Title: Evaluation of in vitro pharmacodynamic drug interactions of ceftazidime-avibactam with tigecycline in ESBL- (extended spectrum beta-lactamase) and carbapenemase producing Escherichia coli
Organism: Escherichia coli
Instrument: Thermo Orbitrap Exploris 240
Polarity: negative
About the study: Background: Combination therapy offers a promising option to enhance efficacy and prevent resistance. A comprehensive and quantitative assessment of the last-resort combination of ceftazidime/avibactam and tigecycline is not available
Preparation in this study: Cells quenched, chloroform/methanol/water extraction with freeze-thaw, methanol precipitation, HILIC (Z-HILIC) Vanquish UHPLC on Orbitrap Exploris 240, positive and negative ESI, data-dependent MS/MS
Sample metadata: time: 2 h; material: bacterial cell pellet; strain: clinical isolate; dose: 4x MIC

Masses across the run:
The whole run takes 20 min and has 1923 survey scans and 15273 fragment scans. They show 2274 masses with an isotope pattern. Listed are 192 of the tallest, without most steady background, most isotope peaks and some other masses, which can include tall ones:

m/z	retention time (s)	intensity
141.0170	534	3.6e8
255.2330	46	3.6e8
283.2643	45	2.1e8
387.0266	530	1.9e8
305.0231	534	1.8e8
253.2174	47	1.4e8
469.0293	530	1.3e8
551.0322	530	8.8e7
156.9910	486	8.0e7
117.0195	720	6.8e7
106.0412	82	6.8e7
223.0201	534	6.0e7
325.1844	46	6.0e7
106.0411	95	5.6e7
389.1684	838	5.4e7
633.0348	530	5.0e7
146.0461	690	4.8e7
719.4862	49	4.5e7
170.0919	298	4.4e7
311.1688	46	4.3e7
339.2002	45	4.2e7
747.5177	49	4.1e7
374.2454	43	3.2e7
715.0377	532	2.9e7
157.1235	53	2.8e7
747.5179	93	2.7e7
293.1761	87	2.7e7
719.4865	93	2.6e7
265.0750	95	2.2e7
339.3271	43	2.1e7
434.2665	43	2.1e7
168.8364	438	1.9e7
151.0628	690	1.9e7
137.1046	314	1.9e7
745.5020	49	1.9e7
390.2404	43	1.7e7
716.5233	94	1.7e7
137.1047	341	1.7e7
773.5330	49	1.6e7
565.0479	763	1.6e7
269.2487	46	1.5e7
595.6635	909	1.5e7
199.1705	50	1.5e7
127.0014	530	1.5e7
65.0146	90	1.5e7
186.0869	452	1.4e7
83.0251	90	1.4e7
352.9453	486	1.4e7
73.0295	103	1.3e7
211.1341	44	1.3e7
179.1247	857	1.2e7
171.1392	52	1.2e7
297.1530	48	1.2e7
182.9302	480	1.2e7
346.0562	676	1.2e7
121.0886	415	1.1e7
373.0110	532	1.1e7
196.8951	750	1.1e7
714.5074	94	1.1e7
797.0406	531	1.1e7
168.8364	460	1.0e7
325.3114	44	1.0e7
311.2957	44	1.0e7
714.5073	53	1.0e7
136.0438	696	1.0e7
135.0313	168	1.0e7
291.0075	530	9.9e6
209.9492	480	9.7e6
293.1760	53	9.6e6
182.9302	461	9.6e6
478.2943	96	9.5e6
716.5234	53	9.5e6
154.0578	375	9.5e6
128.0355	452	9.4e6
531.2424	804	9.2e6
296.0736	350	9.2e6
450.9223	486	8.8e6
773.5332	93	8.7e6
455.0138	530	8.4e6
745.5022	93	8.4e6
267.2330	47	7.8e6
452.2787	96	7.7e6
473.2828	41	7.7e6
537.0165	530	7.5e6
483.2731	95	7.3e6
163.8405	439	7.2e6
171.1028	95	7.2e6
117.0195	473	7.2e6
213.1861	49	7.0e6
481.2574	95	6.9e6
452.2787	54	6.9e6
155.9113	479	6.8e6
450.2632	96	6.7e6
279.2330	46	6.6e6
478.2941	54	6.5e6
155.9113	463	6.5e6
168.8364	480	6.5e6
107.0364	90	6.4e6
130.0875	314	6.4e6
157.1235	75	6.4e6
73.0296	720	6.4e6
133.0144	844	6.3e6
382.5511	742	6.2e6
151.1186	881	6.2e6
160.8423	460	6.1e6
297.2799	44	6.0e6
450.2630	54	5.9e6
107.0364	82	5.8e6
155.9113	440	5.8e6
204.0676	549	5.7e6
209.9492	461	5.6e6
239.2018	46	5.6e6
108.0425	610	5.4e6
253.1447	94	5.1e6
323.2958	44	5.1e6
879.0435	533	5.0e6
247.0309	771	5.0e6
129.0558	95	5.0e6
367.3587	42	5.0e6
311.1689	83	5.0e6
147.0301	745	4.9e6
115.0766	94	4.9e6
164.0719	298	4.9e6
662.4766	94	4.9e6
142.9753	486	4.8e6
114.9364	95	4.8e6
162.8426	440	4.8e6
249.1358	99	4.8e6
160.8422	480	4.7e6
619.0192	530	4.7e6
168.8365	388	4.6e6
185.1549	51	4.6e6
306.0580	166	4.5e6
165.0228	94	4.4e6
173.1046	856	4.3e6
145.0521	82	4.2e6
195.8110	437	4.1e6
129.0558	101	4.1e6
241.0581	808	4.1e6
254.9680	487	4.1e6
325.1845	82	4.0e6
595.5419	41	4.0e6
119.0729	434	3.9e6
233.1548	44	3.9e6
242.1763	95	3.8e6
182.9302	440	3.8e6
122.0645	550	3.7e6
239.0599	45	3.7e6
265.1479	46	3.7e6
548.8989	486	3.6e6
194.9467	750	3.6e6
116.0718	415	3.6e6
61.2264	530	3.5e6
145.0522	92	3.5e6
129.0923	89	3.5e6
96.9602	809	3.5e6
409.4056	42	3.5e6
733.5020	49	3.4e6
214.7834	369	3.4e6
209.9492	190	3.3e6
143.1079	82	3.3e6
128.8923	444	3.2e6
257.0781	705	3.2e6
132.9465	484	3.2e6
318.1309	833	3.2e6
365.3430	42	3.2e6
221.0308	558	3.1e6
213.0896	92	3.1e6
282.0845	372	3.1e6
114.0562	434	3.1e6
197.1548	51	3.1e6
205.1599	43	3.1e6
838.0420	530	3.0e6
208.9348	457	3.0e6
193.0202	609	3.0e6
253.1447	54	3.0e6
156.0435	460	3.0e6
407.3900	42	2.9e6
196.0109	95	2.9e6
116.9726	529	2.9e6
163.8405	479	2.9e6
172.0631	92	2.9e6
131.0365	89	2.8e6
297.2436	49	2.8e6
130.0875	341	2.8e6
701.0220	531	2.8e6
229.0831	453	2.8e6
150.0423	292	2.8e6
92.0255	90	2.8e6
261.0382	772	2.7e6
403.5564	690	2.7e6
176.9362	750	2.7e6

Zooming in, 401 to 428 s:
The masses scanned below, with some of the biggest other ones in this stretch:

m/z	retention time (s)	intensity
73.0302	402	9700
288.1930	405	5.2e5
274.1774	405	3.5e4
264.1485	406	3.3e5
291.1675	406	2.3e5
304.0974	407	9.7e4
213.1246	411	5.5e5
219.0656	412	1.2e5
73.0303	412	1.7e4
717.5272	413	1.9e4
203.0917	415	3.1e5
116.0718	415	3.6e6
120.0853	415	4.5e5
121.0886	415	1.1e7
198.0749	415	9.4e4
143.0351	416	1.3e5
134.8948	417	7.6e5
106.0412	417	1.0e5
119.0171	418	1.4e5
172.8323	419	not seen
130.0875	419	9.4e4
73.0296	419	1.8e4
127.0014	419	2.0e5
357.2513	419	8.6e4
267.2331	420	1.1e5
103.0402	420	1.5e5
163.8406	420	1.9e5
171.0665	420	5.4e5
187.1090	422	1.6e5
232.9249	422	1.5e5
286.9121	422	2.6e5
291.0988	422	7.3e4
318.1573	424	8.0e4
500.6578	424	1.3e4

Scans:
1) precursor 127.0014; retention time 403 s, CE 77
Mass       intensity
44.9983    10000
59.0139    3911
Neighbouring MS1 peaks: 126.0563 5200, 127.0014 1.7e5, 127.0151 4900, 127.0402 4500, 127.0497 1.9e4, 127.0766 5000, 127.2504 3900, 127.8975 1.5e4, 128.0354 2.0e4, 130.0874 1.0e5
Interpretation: Probably not a sample metabolite as such: salt cluster ion, C3H4O4Na-.

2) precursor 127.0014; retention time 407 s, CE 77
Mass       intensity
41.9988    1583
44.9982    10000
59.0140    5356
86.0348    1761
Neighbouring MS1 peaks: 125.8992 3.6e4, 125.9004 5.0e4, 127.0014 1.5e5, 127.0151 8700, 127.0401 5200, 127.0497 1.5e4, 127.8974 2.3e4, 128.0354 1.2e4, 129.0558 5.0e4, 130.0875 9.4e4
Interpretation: Probably not a sample metabolite as such: salt cluster ion, C3H4O4Na-.

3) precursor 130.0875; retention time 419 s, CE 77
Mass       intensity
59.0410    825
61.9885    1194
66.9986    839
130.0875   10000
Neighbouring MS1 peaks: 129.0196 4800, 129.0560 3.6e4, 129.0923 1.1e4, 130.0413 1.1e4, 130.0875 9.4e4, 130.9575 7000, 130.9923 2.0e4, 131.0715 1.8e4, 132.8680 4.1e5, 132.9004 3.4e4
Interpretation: Composition C6H12NO2-; not identified further.

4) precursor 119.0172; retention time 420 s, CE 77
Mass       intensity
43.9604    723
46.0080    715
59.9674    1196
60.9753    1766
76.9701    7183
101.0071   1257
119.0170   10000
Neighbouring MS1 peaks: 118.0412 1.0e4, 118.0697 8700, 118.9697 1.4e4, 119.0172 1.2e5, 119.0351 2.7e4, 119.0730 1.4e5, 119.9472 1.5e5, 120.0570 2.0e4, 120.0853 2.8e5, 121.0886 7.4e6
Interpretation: Ion formula probably C4H7O2S-. Class: Sulfonyls. The spectrum may be mixed.
Assigned peaks:
- 60.9753: CHOS- (C3H6O lost)
- 76.9701: CHO2S- (C3H6 lost)
- 101.0071: C4H5OS- (H2O lost)
- 119.0170: precursor

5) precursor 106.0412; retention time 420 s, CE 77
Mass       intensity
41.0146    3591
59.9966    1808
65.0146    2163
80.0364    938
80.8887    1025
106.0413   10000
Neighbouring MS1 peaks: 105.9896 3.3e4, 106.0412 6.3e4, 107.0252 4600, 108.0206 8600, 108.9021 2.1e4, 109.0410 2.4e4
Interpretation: Ion C5H4N3-, likely [M-H]- of C5H5N3; structure open.
Assigned peaks:
- 65.0146: C3HN2- (C2H3N lost)
- 106.0413: precursor

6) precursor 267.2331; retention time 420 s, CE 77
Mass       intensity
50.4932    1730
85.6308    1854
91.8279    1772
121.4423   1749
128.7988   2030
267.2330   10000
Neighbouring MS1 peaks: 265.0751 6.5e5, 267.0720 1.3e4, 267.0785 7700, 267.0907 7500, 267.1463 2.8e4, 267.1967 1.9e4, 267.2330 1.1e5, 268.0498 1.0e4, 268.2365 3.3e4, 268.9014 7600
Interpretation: Ion formula probably C17H31O2-. This scan alone may not settle the call.

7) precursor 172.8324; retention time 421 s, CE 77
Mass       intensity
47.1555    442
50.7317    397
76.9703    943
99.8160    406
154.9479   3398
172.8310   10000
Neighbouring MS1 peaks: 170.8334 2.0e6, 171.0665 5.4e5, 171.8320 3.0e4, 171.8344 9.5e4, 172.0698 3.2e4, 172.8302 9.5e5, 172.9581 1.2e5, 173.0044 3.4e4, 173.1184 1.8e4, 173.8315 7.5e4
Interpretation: Reads as inorganic or metal-containing ion. This scan alone may not settle the call.

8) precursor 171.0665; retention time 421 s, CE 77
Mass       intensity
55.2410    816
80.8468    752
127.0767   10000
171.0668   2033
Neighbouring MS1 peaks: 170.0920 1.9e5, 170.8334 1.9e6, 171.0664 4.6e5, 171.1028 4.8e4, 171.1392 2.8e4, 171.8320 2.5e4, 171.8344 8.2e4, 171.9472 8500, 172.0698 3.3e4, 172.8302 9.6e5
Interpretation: Ion C8H11O4-, likely [M-H]- of C8H12O4; structure open. This scan alone may not settle the call. The spectrum may be mixed.
Assigned peaks:
- 127.0767: C7H11O2- (CO2 lost)
- 171.0668: precursor
Candidates for C8H12O4 [M-H]-, with the chance of each:
- 1,4-Cyclohexanedicarboxylic acid, O=C(O)C1CCC(C(=O)O)CC1 0.32
- none of these 0.68

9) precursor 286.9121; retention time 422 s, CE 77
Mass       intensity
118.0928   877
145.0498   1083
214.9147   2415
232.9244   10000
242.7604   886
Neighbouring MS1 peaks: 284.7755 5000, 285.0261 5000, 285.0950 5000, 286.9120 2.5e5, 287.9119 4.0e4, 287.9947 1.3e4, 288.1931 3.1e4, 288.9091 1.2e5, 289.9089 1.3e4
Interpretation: Reads as inorganic or metal-containing ion.

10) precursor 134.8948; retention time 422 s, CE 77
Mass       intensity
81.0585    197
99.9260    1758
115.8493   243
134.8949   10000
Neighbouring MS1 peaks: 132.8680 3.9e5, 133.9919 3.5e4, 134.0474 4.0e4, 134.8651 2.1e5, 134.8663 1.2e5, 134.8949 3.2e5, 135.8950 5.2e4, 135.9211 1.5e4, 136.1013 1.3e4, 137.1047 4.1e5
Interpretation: Reads as inorganic or metal-containing ion. This scan alone may not settle the call. The spectrum may be mixed.

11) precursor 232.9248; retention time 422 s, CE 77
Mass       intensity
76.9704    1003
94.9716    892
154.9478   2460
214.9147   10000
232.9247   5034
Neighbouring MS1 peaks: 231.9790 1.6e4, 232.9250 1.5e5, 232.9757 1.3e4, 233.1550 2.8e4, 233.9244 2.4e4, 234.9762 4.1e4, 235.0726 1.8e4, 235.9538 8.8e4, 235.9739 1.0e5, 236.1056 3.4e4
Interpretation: Reads as inorganic or metal-containing ion.

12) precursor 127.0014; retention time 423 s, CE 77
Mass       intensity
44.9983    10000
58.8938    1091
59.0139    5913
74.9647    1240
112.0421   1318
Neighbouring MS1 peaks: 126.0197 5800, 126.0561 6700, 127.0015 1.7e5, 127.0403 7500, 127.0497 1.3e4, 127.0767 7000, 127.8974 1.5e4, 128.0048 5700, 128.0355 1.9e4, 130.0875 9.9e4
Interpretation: Probably not a sample metabolite as such: salt cluster ion, C3H4O4Na-.

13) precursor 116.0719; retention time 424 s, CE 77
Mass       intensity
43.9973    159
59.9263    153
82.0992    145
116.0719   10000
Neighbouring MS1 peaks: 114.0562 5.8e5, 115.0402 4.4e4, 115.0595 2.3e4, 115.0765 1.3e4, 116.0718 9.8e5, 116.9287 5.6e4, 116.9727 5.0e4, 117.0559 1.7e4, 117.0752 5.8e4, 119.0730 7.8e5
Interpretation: Composition C5H10NO2-; not identified further.

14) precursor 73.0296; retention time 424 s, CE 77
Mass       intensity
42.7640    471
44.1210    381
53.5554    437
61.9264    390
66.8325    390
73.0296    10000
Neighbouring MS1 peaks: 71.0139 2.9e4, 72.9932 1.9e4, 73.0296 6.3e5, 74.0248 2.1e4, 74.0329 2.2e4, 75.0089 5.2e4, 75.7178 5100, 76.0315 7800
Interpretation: Composition C3H5O2-; not identified further. This scan alone may not settle the call.

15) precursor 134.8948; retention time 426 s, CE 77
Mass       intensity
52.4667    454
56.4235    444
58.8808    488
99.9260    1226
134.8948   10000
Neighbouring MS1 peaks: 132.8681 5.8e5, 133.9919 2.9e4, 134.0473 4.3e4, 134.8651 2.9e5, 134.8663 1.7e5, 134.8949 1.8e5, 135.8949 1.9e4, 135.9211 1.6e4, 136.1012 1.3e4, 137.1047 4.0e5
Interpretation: Reads as inorganic or metal-containing ion. This scan alone may not settle the call. The spectrum may be mixed.

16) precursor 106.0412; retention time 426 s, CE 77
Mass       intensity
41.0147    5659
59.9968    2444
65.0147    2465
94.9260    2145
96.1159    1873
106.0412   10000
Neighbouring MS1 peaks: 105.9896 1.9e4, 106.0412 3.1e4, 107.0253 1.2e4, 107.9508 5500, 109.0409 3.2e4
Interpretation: Ion C5H4N3-, likely [M-H]- of C5H5N3; structure open.
Assigned peaks:
- 65.0147: C3HN2- (C2H3N lost)
- 106.0412: precursor

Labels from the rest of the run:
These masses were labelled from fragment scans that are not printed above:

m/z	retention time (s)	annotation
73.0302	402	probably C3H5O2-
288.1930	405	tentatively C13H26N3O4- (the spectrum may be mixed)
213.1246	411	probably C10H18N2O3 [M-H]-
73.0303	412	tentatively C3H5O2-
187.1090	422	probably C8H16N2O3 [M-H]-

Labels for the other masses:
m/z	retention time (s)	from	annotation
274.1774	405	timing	probably [M+HCOO]- of the molecule that gives 288.1930 (tentatively C11H23N3O2)
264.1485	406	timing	probably [M+Cl]- of the molecule that gives 288.1930 (tentatively C11H23N3O2)
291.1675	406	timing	probably [M+NO3]- of the molecule that gives 288.1930 (tentatively C11H23N3O2)
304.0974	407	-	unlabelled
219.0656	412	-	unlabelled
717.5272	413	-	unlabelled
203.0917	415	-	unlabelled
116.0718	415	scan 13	probably C5H10NO2-
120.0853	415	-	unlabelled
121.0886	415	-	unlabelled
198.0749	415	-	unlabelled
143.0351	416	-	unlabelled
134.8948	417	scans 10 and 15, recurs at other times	probably an inorganic or metal-containing ion (perhaps background, or a peak's tail)
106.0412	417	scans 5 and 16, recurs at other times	probably C5H5N3 [M-H]- (perhaps background, or a peak's tail)
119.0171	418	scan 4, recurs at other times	tentatively C4H7O2S- (the spectrum may be mixed) (perhaps background, or a peak's tail)
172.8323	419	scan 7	probably an inorganic or metal-containing ion (not in the survey scan, so doubtful)
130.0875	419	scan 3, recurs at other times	probably C6H12NO2- (perhaps background, or a peak's tail)
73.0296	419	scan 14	probably C3H5O2-
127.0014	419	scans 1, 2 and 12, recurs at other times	probably a salt cluster ion (perhaps background, or a peak's tail)
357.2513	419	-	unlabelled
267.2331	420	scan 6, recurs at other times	tentatively C17H31O2- (perhaps background, or a peak's tail)
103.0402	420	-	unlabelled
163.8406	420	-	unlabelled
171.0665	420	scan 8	probably C8H12O4 [M-H]- (the spectrum may be mixed)
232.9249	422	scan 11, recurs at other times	probably an inorganic or metal-containing ion (perhaps background, or a peak's tail)
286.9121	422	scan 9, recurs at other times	probably an inorganic or metal-containing ion (perhaps background, or a peak's tail)
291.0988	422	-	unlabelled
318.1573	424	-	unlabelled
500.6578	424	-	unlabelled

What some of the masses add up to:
- At 405 s, 4 masses probably come from one molecule, C11H23N3O2: 288.1930 [M+CH3COO]-, 274.1774 [M+HCOO]-, 264.1485 [M+Cl]- and 291.1675 [M+NO3]-.